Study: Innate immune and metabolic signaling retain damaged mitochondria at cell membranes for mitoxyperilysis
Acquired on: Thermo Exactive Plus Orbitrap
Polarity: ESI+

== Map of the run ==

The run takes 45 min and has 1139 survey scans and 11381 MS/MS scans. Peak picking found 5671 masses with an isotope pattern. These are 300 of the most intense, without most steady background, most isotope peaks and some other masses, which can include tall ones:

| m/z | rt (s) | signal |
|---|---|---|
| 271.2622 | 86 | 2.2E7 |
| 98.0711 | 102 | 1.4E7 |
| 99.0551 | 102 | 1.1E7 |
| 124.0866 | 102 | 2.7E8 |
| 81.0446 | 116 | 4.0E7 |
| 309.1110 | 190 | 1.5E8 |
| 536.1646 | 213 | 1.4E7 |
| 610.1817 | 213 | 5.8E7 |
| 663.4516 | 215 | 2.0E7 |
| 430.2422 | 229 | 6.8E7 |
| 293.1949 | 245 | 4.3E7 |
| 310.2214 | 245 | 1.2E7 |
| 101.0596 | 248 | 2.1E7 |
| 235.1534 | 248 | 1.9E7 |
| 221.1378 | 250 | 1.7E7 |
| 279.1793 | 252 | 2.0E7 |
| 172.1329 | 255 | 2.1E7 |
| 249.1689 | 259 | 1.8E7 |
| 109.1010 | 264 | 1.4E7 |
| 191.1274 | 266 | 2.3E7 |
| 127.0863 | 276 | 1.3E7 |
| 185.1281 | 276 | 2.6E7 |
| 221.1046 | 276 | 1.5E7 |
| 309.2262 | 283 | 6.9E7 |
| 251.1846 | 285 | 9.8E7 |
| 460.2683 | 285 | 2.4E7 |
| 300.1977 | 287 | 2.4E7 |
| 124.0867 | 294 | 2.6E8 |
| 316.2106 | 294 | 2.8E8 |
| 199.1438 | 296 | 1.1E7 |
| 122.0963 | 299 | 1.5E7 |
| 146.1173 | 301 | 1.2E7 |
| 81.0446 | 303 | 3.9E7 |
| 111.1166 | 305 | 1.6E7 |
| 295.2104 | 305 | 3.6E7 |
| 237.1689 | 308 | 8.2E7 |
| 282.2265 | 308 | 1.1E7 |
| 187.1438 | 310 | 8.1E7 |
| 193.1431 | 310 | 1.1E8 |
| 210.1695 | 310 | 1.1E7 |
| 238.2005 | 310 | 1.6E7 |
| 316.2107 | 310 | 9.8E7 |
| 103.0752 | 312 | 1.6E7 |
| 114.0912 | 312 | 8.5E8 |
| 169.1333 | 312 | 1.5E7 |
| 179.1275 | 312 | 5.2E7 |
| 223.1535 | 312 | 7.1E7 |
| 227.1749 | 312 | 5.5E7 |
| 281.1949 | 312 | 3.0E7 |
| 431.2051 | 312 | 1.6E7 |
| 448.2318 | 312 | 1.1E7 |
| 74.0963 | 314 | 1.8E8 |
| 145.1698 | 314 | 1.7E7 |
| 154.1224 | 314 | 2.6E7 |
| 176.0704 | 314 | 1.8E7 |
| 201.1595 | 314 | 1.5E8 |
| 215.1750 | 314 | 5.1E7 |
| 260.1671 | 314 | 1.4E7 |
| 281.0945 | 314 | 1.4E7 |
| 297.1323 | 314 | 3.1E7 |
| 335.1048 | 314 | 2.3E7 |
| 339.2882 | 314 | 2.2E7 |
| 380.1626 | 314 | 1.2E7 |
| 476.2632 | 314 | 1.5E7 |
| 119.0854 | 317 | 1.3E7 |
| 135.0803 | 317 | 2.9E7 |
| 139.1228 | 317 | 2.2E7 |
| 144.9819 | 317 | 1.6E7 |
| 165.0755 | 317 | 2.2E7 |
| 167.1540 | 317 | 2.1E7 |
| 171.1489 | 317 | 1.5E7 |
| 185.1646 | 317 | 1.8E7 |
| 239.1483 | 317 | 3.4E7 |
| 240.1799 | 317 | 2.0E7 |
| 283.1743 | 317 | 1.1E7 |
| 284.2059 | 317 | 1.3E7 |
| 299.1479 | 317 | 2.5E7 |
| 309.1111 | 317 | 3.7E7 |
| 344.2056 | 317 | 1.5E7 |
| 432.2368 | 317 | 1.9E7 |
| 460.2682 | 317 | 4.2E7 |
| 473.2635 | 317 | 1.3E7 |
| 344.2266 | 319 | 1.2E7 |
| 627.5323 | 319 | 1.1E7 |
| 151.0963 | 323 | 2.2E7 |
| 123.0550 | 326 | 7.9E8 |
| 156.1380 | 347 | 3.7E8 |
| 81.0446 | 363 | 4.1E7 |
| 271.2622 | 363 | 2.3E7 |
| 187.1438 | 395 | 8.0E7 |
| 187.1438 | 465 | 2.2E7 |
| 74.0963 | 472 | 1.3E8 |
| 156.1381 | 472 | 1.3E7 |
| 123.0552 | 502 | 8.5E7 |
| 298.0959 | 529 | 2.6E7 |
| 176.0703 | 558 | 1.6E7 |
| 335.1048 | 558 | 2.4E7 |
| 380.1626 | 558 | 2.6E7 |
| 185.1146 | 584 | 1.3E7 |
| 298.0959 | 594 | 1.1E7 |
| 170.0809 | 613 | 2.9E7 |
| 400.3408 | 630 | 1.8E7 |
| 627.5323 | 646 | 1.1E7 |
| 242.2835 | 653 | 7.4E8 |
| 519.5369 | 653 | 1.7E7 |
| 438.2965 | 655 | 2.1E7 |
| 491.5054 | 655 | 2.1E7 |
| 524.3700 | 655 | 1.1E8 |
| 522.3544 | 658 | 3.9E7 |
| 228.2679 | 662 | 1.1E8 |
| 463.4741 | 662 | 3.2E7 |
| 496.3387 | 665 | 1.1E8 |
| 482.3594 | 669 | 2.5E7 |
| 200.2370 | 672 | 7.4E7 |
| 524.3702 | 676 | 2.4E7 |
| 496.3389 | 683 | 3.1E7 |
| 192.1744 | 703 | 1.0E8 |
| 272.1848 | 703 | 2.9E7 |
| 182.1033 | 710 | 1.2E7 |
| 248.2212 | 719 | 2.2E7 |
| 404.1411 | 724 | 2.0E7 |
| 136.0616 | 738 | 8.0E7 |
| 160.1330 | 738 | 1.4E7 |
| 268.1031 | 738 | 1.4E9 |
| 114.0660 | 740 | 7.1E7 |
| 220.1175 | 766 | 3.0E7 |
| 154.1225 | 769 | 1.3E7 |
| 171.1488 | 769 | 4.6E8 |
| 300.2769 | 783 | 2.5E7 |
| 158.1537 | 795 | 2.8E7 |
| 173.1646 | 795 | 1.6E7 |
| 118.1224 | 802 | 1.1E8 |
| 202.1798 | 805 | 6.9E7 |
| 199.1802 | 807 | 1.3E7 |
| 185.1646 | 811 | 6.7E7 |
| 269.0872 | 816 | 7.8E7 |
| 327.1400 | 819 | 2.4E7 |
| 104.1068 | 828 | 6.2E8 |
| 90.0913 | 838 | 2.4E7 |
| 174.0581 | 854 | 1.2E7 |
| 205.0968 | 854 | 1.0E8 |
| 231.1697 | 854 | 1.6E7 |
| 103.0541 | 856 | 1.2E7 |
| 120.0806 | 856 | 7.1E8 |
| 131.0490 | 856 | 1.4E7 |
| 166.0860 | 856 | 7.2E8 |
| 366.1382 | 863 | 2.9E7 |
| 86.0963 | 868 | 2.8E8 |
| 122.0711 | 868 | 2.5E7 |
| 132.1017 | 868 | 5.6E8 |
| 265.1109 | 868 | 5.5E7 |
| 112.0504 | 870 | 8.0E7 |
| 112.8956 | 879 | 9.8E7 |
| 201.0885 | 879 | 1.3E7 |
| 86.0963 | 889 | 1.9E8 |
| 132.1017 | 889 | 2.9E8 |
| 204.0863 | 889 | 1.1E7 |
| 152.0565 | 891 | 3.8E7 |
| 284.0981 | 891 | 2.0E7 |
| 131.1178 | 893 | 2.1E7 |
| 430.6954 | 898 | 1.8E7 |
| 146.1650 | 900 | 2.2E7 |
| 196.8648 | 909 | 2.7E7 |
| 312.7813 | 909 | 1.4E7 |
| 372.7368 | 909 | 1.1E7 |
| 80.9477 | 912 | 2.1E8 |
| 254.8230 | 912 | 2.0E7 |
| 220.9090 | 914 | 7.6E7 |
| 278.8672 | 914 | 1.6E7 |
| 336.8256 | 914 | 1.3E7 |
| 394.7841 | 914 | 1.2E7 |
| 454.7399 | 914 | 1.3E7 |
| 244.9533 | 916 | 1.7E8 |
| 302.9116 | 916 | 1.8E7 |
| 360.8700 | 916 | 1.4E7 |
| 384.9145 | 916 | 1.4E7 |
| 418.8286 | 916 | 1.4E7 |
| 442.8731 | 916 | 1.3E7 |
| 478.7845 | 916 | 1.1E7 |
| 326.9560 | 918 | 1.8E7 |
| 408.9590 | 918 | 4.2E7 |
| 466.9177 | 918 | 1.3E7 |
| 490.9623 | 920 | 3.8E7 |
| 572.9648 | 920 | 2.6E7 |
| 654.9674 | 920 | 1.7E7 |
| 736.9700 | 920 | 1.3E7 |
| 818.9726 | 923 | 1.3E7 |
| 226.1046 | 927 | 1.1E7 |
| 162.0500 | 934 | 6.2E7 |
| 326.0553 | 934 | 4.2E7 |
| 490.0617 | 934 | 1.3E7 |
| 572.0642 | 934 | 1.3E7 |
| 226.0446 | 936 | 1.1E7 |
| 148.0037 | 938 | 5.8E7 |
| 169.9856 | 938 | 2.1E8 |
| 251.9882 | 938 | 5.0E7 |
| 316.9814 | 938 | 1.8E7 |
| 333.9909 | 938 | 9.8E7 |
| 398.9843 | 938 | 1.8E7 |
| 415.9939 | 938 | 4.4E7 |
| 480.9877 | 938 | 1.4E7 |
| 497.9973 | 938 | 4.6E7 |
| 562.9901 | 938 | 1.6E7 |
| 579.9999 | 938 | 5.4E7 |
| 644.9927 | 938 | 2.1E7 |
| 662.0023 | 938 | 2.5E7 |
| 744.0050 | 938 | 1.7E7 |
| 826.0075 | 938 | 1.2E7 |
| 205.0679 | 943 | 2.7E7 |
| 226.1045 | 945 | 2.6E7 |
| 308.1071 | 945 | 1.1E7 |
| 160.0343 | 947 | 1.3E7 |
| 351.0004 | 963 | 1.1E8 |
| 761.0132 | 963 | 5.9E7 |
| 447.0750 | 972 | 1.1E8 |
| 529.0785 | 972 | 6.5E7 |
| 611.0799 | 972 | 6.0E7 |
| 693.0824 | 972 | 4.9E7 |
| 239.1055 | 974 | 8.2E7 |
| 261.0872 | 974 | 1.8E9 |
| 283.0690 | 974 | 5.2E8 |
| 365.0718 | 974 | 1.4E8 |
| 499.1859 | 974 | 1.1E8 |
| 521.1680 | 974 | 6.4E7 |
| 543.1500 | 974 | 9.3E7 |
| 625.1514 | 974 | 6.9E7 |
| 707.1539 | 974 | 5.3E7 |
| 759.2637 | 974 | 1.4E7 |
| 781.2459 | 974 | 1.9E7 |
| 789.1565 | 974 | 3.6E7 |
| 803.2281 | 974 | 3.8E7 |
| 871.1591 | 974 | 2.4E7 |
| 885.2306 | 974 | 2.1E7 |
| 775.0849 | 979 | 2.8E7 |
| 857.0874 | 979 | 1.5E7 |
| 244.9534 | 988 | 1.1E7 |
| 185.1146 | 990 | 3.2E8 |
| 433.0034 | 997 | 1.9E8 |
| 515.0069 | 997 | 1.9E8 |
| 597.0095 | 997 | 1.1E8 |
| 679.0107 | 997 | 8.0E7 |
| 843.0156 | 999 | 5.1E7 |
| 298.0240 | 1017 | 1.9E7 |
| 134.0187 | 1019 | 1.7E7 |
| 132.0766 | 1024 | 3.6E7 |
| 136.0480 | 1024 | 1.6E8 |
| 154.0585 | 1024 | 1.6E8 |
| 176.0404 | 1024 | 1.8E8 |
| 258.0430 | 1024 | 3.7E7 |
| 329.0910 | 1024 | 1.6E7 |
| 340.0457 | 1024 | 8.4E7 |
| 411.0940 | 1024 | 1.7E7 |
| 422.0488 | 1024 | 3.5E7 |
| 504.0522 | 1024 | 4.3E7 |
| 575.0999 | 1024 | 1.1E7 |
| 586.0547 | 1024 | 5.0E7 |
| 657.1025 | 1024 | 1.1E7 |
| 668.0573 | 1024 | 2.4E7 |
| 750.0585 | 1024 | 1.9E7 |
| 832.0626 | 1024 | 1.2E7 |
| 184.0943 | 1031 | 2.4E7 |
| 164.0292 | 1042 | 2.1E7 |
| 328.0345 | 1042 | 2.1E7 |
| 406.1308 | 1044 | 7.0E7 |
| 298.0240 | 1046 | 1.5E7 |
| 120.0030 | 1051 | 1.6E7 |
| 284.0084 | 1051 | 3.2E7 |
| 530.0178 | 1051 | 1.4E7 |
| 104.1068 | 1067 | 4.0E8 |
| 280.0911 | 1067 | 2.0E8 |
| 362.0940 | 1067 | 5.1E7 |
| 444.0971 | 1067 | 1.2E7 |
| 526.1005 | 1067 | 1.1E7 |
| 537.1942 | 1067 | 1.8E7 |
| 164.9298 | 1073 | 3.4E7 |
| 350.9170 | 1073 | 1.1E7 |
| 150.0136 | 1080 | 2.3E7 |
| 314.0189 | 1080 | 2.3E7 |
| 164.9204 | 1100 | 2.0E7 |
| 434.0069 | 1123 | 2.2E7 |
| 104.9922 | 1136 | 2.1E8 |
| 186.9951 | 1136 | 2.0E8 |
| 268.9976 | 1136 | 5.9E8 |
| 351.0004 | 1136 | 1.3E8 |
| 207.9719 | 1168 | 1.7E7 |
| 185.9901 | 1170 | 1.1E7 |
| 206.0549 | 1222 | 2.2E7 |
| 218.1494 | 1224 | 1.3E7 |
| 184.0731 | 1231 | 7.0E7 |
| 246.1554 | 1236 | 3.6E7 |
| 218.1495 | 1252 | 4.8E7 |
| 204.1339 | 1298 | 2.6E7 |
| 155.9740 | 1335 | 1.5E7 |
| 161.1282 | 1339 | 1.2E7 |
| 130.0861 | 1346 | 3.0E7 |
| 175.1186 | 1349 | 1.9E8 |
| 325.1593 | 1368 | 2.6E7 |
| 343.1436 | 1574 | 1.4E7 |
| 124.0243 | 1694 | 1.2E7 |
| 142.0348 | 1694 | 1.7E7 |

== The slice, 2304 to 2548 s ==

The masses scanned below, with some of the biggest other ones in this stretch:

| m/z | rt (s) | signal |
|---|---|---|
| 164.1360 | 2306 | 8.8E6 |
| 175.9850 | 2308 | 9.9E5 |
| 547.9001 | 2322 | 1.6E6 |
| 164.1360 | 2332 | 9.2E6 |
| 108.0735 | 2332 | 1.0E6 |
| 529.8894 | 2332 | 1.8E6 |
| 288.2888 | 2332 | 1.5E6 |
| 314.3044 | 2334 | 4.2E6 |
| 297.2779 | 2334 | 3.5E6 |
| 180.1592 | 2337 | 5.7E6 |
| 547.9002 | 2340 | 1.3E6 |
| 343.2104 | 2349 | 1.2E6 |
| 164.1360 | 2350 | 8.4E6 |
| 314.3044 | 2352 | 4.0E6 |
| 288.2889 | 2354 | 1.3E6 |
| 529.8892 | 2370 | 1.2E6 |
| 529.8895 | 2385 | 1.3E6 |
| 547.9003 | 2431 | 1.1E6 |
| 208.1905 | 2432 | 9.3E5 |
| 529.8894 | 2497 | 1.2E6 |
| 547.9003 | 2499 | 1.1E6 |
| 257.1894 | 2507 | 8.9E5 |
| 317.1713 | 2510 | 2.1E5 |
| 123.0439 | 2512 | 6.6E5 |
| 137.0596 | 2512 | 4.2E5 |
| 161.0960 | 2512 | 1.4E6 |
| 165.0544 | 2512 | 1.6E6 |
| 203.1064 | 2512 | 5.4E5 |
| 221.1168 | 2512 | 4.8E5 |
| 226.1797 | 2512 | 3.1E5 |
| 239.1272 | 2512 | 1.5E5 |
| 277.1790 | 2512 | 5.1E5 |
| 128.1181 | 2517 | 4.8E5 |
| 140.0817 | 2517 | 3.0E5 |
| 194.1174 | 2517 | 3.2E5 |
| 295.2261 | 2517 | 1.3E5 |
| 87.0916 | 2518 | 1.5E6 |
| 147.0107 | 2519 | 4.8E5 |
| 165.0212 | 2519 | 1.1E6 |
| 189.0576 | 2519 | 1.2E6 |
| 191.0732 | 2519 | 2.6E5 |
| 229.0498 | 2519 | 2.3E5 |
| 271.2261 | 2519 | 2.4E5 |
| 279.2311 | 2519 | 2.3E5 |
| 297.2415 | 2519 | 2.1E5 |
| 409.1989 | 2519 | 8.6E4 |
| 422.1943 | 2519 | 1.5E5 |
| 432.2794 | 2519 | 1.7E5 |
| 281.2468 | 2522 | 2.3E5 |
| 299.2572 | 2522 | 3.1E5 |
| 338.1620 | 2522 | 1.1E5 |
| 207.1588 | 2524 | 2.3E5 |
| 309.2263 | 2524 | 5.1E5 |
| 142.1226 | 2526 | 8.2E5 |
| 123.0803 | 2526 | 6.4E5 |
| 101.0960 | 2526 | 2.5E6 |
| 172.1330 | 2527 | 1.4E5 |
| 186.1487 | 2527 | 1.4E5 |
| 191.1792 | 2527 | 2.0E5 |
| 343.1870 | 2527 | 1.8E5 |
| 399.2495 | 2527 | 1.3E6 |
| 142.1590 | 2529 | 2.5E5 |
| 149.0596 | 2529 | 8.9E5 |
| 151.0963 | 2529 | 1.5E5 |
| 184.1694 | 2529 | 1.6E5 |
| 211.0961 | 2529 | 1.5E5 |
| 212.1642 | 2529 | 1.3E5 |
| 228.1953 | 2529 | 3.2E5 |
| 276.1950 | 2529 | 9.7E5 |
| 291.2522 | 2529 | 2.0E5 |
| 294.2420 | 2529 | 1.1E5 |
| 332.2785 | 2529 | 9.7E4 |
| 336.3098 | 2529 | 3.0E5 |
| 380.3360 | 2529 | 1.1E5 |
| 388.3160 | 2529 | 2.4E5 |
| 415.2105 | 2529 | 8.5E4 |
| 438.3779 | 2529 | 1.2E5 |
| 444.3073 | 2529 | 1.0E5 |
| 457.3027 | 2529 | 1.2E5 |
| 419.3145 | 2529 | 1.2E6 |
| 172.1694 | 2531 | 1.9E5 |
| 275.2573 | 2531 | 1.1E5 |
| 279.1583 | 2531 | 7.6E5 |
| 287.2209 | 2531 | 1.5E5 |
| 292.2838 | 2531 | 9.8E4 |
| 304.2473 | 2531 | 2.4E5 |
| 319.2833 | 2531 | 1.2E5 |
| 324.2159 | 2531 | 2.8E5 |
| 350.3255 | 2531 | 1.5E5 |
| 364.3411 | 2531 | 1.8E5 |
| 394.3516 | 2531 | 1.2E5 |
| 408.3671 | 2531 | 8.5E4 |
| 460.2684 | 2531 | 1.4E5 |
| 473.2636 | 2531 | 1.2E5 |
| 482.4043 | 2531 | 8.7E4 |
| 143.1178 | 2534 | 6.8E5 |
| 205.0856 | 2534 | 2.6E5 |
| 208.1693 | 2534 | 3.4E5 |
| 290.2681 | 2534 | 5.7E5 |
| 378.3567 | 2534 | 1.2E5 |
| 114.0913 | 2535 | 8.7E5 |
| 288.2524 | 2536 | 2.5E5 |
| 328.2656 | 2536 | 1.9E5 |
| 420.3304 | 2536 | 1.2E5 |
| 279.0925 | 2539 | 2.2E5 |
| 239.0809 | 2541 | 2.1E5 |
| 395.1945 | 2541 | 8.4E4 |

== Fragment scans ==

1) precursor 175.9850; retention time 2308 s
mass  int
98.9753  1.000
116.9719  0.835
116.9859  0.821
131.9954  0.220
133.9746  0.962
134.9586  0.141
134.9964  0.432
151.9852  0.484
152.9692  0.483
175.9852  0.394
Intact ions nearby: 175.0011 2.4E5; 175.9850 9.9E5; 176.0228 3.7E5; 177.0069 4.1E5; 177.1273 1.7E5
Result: Reads as inorganic or metal-containing ion. Confidence 0.80.

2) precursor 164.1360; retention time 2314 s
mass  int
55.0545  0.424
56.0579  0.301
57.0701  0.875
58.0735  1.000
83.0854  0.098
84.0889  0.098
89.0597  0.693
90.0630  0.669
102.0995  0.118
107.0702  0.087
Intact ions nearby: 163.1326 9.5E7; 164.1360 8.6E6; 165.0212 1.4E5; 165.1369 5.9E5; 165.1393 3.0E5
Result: No annotation.

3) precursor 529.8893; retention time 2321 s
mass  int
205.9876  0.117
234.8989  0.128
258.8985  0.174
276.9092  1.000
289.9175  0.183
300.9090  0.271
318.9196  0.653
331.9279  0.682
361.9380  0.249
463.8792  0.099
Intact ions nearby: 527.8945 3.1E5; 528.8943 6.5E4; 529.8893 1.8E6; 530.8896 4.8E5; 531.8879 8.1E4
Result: Reads as inorganic or metal-containing ion. Confidence 0.80.

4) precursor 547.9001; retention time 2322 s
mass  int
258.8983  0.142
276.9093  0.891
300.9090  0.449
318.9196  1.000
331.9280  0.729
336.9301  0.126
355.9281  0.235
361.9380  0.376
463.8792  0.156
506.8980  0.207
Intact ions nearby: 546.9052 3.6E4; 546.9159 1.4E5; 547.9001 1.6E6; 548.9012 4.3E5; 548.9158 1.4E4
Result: Reads as inorganic or metal-containing ion. Confidence 0.80.

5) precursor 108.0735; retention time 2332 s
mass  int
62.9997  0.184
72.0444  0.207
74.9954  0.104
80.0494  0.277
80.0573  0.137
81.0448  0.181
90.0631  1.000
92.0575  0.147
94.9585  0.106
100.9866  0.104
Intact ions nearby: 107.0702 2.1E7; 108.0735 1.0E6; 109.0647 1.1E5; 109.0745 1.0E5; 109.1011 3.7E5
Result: Neutral losses: H2O to 90.0631.

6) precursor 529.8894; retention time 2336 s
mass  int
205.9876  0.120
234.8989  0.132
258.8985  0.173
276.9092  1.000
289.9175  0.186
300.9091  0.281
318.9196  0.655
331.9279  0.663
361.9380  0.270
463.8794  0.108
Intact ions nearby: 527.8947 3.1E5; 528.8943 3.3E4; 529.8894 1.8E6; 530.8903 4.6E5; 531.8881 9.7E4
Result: Reads as inorganic or metal-containing ion. Confidence 0.80.

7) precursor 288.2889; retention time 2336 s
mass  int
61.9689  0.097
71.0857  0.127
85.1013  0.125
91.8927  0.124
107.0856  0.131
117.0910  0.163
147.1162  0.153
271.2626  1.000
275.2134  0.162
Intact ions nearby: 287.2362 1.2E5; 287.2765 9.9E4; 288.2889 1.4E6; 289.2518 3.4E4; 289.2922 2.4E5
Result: Ion C17H38NO2+, likely [M+NH4]+ of C17H34O2; structure open. Confidence 1.00. Class: Fatty Acyls.
Chance of each structure for C17H34O2 [M+NH4]+:
- formyl 2,6,10-trimethyl-tridecanoate, CCCC(C)CCCC(C)CCCC(C)C(=O)OC, p=4%
- methyl 2,8-dimethyltetradecanoate, CCCCCCC(C)CCCCCC(C)C(=O)OC, p=4%
- not listed, p=92%
Peak formulas, by exact mass:
- m/z 71.0857 C5H11+
- m/z 85.1013 C6H13+
- m/z 107.0856 C8H11+
- m/z 117.0910 C6H13O2+ loss of C11H25N
- m/z 271.2626 C17H35O2+ loss of NH3

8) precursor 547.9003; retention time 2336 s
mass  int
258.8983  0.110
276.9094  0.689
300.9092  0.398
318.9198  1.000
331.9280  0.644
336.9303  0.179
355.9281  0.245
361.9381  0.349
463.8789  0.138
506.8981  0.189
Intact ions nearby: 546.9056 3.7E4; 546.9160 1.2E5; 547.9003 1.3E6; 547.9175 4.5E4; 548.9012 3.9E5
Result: Reads as inorganic or metal-containing ion. Confidence 0.80.

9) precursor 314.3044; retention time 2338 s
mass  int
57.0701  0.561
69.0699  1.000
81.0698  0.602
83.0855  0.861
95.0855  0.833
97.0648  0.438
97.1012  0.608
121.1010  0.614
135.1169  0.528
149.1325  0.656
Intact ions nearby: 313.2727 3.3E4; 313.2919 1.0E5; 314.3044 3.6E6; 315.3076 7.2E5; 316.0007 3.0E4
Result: Ion C19H40NO2+, likely [M+NH4]+ of C19H36O2; structure open. Confidence 0.72. Class: Fatty Acyls.
Peak formulas, by exact mass:
- m/z 57.0701 C4H9+
- m/z 69.0699 C5H9+
- m/z 81.0698 C6H9+
- m/z 83.0855 C6H11+
- m/z 95.0855 C7H11+
- m/z 97.0648 C6H9O+
- m/z 97.1012 C7H13+
- m/z 121.1010 C9H13+
- m/z 135.1169 C10H15+
- m/z 149.1325 C11H17+

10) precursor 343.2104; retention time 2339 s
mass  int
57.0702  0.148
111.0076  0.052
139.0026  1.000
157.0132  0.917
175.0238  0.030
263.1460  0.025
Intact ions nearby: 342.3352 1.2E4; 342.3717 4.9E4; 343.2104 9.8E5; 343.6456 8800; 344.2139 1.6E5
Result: [M+H]+ of C18H30O6; a weak lead is tributyl (Z)-prop-1-ene-1,2,3-tricarboxylate, CCCCOC(=O)C=C(CC(=O)OCCCC)C(=O)OCCCC or something close to it. Confidence 0.53. Class: Carboxylic acids and derivatives.
Peak formulas, by exact mass:
- m/z 57.0702 C4H9+
- m/z 111.0076 C5H3O3+
- m/z 157.0132 C6H5O5+ loss of C12H26O

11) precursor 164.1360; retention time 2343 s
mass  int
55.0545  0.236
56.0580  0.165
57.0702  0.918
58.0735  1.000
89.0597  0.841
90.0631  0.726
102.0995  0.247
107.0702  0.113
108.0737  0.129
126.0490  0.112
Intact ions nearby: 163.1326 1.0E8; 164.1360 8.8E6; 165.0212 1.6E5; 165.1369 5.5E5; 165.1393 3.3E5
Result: Neutral losses: C4H8 to 108.0737.

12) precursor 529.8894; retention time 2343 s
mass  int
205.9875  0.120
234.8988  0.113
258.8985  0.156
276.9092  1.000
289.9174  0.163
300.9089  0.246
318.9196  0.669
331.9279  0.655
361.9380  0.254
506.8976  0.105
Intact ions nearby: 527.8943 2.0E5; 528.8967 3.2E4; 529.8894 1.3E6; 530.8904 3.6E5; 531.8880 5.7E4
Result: Reads as inorganic or metal-containing ion. Confidence 0.80.

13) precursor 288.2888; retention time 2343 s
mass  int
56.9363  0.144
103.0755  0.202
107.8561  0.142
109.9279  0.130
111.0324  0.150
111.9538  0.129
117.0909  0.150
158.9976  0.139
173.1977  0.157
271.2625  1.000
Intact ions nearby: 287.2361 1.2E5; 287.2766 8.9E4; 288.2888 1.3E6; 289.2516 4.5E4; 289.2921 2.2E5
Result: The ion is C17H38NO2+.

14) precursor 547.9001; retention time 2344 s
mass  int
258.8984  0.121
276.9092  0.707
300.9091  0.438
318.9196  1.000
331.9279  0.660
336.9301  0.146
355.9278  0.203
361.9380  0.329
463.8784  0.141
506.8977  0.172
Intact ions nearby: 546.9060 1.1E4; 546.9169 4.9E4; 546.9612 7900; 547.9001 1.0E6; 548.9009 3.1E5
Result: Reads as inorganic or metal-containing ion. Confidence 0.80.

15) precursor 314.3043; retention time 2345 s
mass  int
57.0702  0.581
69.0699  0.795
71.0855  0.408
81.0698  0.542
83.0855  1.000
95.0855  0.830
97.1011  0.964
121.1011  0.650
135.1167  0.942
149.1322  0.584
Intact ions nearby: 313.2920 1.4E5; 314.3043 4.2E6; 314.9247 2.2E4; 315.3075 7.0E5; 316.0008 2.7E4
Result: Ion C19H40NO2+, likely [M+NH4]+ of C19H36O2; structure open. Confidence 0.72. Class: Fatty Acyls.
Peak formulas, by exact mass:
- m/z 57.0702 C4H9+
- m/z 69.0699 C5H9+
- m/z 71.0855 C5H11+
- m/z 81.0698 C6H9+
- m/z 83.0855 C6H11+
- m/z 95.0855 C7H11+
- m/z 97.1011 C7H13+
- m/z 121.1011 C9H13+
- m/z 135.1167 C10H15+
- m/z 149.1322 C11H17+

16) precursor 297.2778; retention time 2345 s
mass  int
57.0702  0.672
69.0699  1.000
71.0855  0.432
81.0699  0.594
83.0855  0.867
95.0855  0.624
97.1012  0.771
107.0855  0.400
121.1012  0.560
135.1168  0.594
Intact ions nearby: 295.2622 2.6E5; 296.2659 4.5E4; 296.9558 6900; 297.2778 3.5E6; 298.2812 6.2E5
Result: Tentatively the lipid FA 18:1 methyl ester (C19H36O2, [M+H]+). Confidence 0.65.
Peak formulas, by exact mass:
- m/z 57.0702 C4H9+
- m/z 69.0699 C5H9+
- m/z 71.0855 C5H11+
- m/z 81.0699 C6H9+
- m/z 83.0855 C6H11+
- m/z 95.0855 C7H11+
- m/z 97.1012 C7H13+
- m/z 107.0855 C8H11+
- m/z 121.1012 C9H13+
- m/z 135.1168 C10H15+

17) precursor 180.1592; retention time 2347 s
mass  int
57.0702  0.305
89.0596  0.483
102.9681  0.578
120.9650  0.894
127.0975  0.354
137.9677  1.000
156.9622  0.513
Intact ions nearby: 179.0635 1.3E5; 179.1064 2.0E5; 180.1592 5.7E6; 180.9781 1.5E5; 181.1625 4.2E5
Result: Reads as inorganic or metal-containing ion. Confidence 0.80.

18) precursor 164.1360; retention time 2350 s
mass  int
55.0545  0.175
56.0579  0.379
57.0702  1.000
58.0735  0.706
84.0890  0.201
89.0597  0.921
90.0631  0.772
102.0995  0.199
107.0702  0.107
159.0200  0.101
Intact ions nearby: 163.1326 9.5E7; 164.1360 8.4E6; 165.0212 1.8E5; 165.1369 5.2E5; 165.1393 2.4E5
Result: Not annotated.

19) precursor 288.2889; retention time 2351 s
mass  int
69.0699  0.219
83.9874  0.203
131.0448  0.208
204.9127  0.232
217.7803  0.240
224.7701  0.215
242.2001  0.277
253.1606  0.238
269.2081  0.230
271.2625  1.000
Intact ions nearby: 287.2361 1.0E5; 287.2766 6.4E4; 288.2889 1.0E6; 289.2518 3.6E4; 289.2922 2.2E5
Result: The ion is C17H38NO2+. Some main peaks are unassigned, so the spectrum may be mixed.

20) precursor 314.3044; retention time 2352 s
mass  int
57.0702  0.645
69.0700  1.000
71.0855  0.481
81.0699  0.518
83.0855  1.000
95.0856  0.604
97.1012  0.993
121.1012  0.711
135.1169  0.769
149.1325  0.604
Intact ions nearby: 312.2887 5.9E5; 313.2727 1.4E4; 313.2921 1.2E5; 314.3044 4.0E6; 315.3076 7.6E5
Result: Ion C19H40NO2+, likely [M+NH4]+ of C19H36O2; structure open. Confidence 0.72. Class: Fatty Acyls.
Peak formulas, by exact mass:
- m/z 57.0702 C4H9+
- m/z 69.0700 C5H9+
- m/z 71.0855 C5H11+
- m/z 81.0699 C6H9+
- m/z 83.0855 C6H11+
- m/z 95.0856 C7H11+
- m/z 97.1012 C7H13+
- m/z 121.1012 C9H13+
- m/z 135.1169 C10H15+
- m/z 149.1325 C11H17+

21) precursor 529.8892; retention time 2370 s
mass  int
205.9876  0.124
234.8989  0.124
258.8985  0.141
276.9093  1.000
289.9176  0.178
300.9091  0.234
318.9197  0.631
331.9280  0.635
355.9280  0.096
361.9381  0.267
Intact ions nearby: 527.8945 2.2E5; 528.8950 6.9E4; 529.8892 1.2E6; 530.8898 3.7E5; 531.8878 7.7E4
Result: Reads as inorganic or metal-containing ion. Confidence 0.80.

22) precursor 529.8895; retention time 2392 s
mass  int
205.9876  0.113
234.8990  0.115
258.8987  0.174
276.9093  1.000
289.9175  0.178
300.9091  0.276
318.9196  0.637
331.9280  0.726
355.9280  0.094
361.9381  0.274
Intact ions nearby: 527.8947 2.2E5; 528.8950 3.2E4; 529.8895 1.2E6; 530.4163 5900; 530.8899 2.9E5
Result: Reads as inorganic or metal-containing ion. Confidence 0.80.

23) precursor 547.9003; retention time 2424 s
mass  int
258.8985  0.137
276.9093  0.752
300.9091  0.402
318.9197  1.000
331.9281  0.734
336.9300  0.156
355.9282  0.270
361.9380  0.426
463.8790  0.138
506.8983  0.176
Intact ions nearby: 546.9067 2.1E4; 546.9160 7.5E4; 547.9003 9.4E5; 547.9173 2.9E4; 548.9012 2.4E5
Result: Reads as inorganic or metal-containing ion. Confidence 0.80.

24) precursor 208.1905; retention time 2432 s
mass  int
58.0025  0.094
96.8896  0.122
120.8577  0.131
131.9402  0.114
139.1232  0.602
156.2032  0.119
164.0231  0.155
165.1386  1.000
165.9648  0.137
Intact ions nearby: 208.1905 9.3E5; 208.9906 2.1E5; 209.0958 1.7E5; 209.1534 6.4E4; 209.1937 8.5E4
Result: No annotation.

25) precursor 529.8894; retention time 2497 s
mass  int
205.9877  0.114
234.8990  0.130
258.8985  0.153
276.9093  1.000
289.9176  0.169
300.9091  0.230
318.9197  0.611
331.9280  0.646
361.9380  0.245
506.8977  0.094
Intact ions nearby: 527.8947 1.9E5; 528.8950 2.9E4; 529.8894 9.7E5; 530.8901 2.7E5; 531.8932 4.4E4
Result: Reads as inorganic or metal-containing ion. Confidence 0.80.

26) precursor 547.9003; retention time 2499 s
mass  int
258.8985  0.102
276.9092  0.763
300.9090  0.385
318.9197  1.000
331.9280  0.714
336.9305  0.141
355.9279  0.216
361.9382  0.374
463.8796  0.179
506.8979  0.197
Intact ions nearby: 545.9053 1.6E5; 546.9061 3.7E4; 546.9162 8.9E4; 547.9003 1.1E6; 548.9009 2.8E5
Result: Reads as inorganic or metal-containing ion. Confidence 0.80.

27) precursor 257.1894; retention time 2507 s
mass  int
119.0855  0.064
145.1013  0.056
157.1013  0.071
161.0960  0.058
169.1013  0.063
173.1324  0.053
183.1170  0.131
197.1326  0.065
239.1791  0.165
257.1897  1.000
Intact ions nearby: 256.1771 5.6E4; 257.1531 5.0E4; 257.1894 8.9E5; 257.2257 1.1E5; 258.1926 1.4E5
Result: The ion is C18H25O+. Confidence 0.99.
Peak formulas, by exact mass:
- m/z 119.0855 C9H11+ loss of C9H14O
- m/z 145.1013 C11H13+ loss of C7H12O
- m/z 157.1013 C12H13+ loss of C6H12O
- m/z 161.0960 C11H13O+ loss of C7H12
- m/z 169.1013 C13H13+ loss of C5H12O
- m/z 173.1324 C13H17+ loss of C5H8O
- m/z 183.1170 C14H15+ loss of C4H10O
- m/z 197.1326 C15H17+ loss of C3H8O
- m/z 239.1791 C18H23+ loss of H2O
- m/z 257.1897 C18H25O+ (precursor)

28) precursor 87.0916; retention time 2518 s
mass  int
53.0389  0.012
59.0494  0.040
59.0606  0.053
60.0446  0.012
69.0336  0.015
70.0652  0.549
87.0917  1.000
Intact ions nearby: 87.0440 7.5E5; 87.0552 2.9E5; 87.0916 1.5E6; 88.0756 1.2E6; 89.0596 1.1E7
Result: Ion C4H11N2+, likely [M+H]+ of C4H10N2; structure open. Confidence 0.86.
Peak formulas, by exact mass:
- m/z 59.0606 C2H7N2+ loss of C2H4
- m/z 70.0652 C4H8N+ loss of NH3
- m/z 87.0917 C4H11N2+ (precursor)

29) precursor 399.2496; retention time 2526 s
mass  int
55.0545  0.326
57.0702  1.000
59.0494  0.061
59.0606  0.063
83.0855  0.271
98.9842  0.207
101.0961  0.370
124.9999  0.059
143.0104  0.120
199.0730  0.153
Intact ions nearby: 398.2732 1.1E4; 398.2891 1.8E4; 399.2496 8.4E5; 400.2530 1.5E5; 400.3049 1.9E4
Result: [M+H]+ of Tri(butoxyethyl)phosphate (C18H39O7P); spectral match. CCCCOCCOP(=O)(OCCOCCCC)OCCOCCCC Stereochemistry is not determined. Compound class: Organic acids and derivatives / Organic phosphoric acids and derivatives.
Peak formulas, by exact mass:
- m/z 55.0545 C4H7+
- m/z 57.0702 C4H9+ (piece *CCCC)
- m/z 59.0494 C3H7O+
- m/z 83.0855 C6H11+
- m/z 98.9842 H4O4P+
- m/z 101.0961 C6H13O+ (piece *CCOCCCC)
- m/z 124.9999 C2H6O4P+
- m/z 143.0104 C2H8O5P+
- m/z 199.0730 C6H16O5P+

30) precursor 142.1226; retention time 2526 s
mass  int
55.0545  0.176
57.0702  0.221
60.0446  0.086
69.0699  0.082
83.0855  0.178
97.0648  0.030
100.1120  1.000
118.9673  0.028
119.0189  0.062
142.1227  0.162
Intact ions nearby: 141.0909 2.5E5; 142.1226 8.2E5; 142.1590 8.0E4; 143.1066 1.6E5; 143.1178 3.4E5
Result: The ion is C8H16NO+. Confidence 0.97.
Peak formulas, by exact mass:
- m/z 55.0545 C4H7+ loss of C4H9NO
- m/z 57.0702 C4H9+ loss of C4H7NO
- m/z 60.0446 C2H6NO+ loss of C6H10
- m/z 69.0699 C5H9+ loss of C3H7NO
- m/z 83.0855 C6H11+ loss of C2H5NO
- m/z 100.1120 C6H14N+ loss of C2H2O
- m/z 142.1227 C8H16NO+ (precursor)

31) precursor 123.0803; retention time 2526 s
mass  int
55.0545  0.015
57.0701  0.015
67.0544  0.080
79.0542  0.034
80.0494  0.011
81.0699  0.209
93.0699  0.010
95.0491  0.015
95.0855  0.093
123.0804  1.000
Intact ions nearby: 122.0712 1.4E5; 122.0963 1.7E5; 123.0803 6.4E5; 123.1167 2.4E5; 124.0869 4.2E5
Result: Ion C8H11O+, likely [M+H]+ of C8H10O; structure open. Confidence 0.96. Class: Phenols.
Chance of each structure for C8H10O [M+H]+:
- 3,4-Xylenol, Cc1ccc(O)cc1C, p=6%
- 2-Methylbenzyl alcohol, Cc1ccccc1CO, p=4%
- 2,4-dimethylphenol, Cc1ccc(O)c(C)c1, p=4%
- 4-Ethylphenol, CCc1ccc(O)cc1, p=4%
- 2,6-Xylenol, Cc1cccc(C)c1O, p=4%
- not listed, p=78%
Peak formulas, by exact mass:
- m/z 55.0545 C4H7+ loss of C4H4O
- m/z 57.0701 C4H9+ loss of C4H2O
- m/z 67.0544 C5H7+ loss of C3H4O
- m/z 79.0542 C6H7+ loss of C2H4O
- m/z 81.0699 C6H9+ loss of C2H2O
- m/z 93.0699 C7H9+ loss of CH2O
- m/z 95.0491 C6H7O+ loss of C2H4
- m/z 95.0855 C7H11+ loss of CO
- m/z 123.0804 C8H11O+ (precursor)

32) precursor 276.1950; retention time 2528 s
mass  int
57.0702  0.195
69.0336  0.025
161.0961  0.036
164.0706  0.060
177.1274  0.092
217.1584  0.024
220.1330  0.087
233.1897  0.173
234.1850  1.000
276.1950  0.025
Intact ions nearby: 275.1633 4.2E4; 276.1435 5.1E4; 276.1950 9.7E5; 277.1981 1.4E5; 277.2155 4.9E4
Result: The ion is C17H26NO2+. Confidence 0.99.
Peak formulas, by exact mass:
- m/z 57.0702 C4H9+
- m/z 164.0706 C9H10NO2+ loss of C8H16
- m/z 177.1274 C12H17O+ loss of C5H9NO
- m/z 220.1330 C13H18NO2+ loss of C4H8
- m/z 233.1897 C16H25O+ loss of HNCO
- m/z 234.1850 C15H24NO+ loss of C2H2O
- m/z 276.1950 C17H26NO2+ (precursor)

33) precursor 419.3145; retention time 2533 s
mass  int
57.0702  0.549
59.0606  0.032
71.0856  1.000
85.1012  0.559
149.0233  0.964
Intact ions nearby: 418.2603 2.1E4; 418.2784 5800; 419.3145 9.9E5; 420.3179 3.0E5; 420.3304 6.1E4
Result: Ion C26H43O4+; neutral C26H42O4, RDBE 6; structure open.
Peak formulas, by exact mass:
- m/z 57.0702 C4H9+
- m/z 71.0856 C5H11+
- m/z 85.1012 C6H13+
- m/z 149.0233 C8H5O3+

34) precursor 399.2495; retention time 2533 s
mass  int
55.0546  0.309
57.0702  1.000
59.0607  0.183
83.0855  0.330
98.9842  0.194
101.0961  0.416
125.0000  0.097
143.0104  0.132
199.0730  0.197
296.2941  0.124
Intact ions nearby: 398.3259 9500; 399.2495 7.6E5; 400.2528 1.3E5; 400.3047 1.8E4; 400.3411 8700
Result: Putatively Tri(butoxyethyl)phosphate (C18H39O7P, [M+H]+): CCCCOCCOP(=O)(OCCOCCCC)OCCOCCCC. Class: Organic phosphoric acids and derivatives.
Peak formulas, by exact mass:
- m/z 55.0546 C4H7+
- m/z 57.0702 C4H9+ (piece *CCCC)
- m/z 83.0855 C6H11+
- m/z 98.9842 H4O4P+
- m/z 101.0961 C6H13O+ (piece *CCOCCCC)
- m/z 125.0000 C2H6O4P+
- m/z 143.0104 C2H8O5P+
- m/z 199.0730 C6H16O5P+

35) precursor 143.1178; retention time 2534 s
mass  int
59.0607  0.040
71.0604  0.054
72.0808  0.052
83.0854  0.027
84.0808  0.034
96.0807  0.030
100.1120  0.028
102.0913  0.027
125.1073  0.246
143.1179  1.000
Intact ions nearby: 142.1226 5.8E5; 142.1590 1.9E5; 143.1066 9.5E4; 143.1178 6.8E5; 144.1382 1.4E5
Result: The ion is C7H15N2O+. Confidence 0.92.
Peak formulas, by exact mass:
- m/z 59.0607 C2H7N2+ loss of C5H8O
- m/z 71.0604 C3H7N2+ loss of C4H8O
- m/z 72.0808 C4H10N+ loss of C3H5NO
- m/z 83.0854 C6H11+ loss of CH4N2O
- m/z 84.0808 C5H10N+ loss of C2H5NO
- m/z 96.0807 C6H10N+ loss of CH5NO
- m/z 100.1120 C6H14N+ loss of HNCO
- m/z 102.0913 C5H12NO+ loss of C2H3N
- m/z 125.1073 C7H13N2+ loss of H2O
- m/z 143.1179 C7H15N2O+ (precursor)

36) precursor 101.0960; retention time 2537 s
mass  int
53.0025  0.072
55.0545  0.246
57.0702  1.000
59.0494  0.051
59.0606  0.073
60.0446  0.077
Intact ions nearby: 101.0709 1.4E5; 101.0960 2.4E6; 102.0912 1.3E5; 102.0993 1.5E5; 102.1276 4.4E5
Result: The ion is C6H13O+. Confidence 1.00. Class: Organooxygen compounds.
Peak formulas, by exact mass:
- m/z 55.0545 C4H7+ loss of C2H6O
- m/z 57.0702 C4H9+ loss of C2H4O
- m/z 59.0494 C3H7O+ loss of C3H6

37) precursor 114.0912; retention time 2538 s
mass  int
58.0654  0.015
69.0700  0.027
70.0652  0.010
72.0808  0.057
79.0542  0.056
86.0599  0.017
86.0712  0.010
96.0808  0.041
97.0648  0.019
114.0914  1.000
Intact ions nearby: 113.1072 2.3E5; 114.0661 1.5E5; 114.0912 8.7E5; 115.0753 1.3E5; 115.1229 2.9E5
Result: The ion is C6H12NO+. Confidence 1.00.
Peak formulas, by exact mass:
- m/z 58.0654 C3H8N+ loss of C3H4O
- m/z 69.0700 C5H9+ loss of CH3NO
- m/z 70.0652 C4H8N+ loss of C2H4O
- m/z 72.0808 C4H10N+ loss of C2H2O
- m/z 79.0542 C6H7+ loss of H2O + NH3
- m/z 86.0599 C4H8NO+ loss of C2H4
- m/z 96.0808 C6H10N+ loss of H2O
- m/z 97.0648 C6H9O+ loss of NH3
- m/z 114.0914 C6H12NO+ (precursor)

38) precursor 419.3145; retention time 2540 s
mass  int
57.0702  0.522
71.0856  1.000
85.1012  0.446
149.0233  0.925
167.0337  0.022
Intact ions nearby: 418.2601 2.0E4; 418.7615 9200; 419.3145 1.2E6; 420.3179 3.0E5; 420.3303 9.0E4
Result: Formula only (level 4): ion C26H43O4+; adduct uncertain.
Peak formulas, by exact mass:
- m/z 57.0702 C4H9+
- m/z 71.0856 C5H11+
- m/z 85.1012 C6H13+
- m/z 149.0233 C8H5O3+

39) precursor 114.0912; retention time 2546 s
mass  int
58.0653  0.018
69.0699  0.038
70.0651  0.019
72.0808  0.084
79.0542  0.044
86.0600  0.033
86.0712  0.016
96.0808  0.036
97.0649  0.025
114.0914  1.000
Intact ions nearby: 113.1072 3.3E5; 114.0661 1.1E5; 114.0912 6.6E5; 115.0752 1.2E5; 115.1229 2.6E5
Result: The ion is C6H12NO+. Confidence 1.00.
Peak formulas, by exact mass:
- m/z 58.0653 C3H8N+ loss of C3H4O
- m/z 69.0699 C5H9+ loss of CH3NO
- m/z 70.0651 C4H8N+ loss of C2H4O
- m/z 72.0808 C4H10N+ loss of C2H2O
- m/z 79.0542 C6H7+ loss of H2O + NH3
- m/z 86.0600 C4H8NO+ loss of C2H4
- m/z 96.0808 C6H10N+ loss of H2O
- m/z 97.0649 C6H9O+ loss of NH3
- m/z 114.0914 C6H12NO+ (precursor)

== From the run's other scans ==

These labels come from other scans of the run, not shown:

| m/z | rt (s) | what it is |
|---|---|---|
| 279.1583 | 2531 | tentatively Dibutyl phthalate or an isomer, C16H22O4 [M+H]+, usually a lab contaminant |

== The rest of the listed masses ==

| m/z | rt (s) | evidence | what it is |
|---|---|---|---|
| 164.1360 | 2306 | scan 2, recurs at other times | not assigned (perhaps background, or a peak's tail) |
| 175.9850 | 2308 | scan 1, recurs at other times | probably an inorganic or metal-containing ion (perhaps background, or a peak's tail) |
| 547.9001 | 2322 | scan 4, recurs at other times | probably an inorganic or metal-containing ion (perhaps background, or a peak's tail) |
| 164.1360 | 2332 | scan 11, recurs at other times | not assigned (perhaps background, or a peak's tail) |
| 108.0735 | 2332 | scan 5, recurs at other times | not assigned (perhaps background, or a peak's tail) |
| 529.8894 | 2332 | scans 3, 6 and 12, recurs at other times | probably an inorganic or metal-containing ion (perhaps background, or a peak's tail) |
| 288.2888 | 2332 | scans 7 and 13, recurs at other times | probably C17H34O2 [M+NH4]+ (perhaps background, or a peak's tail) |
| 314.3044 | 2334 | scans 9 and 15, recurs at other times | probably C19H36O2 [M+NH4]+ (perhaps background, or a peak's tail) |
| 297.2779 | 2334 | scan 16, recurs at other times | tentatively FA 18:1 methyl ester, C19H36O2 [M+H]+ (perhaps background, or a peak's tail) |
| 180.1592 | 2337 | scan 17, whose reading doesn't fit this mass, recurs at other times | not assigned (perhaps background, or a peak's tail) |
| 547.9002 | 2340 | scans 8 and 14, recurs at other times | probably an inorganic or metal-containing ion (perhaps background, or a peak's tail) |
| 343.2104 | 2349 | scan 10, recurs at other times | tentatively tributyl (Z)-prop-1-ene-1,2,3-tricarboxylate or an isomer, C18H30O6 [M+H]+, usually a lab contaminant (perhaps background, or a peak's tail) |
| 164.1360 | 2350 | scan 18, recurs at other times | not assigned (perhaps background, or a peak's tail) |
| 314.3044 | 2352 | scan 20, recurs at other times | probably C19H36O2 [M+NH4]+ (perhaps background, or a peak's tail) |
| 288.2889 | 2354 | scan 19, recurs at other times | probably C17H38NO2+ (the spectrum may be mixed) (perhaps background, or a peak's tail) |
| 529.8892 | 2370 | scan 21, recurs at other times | probably an inorganic or metal-containing ion (perhaps background, or a peak's tail) |
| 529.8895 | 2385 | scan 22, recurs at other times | probably an inorganic or metal-containing ion (perhaps background, or a peak's tail) |
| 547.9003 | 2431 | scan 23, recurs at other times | probably an inorganic or metal-containing ion (perhaps background, or a peak's tail) |
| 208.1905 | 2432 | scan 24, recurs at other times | not assigned (perhaps background, or a peak's tail) |
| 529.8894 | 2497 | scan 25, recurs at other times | probably an inorganic or metal-containing ion (perhaps background, or a peak's tail) |
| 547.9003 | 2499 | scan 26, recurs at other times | probably an inorganic or metal-containing ion (perhaps background, or a peak's tail) |
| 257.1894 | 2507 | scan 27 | C18H25O+ |
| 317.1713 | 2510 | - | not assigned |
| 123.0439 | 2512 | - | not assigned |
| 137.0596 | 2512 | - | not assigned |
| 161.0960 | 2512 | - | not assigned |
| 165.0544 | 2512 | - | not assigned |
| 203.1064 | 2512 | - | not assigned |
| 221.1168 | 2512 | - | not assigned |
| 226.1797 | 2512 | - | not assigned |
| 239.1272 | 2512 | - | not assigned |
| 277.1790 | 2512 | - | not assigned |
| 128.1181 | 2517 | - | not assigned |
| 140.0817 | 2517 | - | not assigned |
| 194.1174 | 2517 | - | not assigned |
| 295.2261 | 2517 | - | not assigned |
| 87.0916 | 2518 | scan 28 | probably C4H10N2 [M+H]+ |
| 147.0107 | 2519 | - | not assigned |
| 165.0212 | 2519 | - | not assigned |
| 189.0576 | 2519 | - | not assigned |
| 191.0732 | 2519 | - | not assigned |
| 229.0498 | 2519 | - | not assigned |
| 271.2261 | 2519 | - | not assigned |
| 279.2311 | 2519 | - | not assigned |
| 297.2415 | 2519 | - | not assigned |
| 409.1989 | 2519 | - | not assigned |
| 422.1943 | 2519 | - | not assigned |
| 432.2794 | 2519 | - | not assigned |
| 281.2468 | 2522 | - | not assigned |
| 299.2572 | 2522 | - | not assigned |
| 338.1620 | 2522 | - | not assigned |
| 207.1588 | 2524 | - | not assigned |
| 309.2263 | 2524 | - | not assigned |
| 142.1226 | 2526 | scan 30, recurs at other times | C8H16NO+ (perhaps background, or a peak's tail) |
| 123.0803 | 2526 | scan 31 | probably C8H10O [M+H]+ |
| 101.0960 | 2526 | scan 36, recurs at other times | C6H13O+ (perhaps background, or a peak's tail) |
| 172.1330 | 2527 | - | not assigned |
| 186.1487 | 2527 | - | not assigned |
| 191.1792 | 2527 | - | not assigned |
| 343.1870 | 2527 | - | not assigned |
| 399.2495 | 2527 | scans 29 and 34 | putatively Tri(butoxyethyl)phosphate, C18H39O7P [M+H]+, usually a lab contaminant |
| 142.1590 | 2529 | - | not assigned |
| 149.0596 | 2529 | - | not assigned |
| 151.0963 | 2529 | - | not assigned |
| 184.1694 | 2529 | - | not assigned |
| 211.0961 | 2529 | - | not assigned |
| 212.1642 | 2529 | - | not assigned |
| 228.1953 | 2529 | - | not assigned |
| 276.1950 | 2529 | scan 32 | C17H26NO2+ |
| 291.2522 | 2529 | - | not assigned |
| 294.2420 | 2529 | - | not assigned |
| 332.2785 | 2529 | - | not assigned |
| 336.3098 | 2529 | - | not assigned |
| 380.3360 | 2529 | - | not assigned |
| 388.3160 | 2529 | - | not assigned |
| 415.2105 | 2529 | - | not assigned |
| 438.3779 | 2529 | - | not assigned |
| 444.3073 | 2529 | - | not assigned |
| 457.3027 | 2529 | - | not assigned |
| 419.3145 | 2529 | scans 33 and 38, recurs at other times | C26H43O4+ (perhaps background, or a peak's tail) |
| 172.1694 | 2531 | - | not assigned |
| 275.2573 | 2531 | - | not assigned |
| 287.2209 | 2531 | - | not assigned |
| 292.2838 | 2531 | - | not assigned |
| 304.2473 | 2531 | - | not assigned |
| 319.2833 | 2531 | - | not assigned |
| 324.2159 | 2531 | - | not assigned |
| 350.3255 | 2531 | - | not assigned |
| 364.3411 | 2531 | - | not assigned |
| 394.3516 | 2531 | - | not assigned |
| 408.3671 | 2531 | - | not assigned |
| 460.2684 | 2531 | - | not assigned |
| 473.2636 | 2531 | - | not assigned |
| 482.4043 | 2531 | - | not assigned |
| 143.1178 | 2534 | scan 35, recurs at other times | C7H15N2O+ (perhaps background, or a peak's tail) |
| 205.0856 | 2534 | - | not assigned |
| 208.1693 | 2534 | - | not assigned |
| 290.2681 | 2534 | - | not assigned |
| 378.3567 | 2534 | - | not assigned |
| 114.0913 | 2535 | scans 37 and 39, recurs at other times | C6H12NO+ (perhaps background, or a peak's tail) |
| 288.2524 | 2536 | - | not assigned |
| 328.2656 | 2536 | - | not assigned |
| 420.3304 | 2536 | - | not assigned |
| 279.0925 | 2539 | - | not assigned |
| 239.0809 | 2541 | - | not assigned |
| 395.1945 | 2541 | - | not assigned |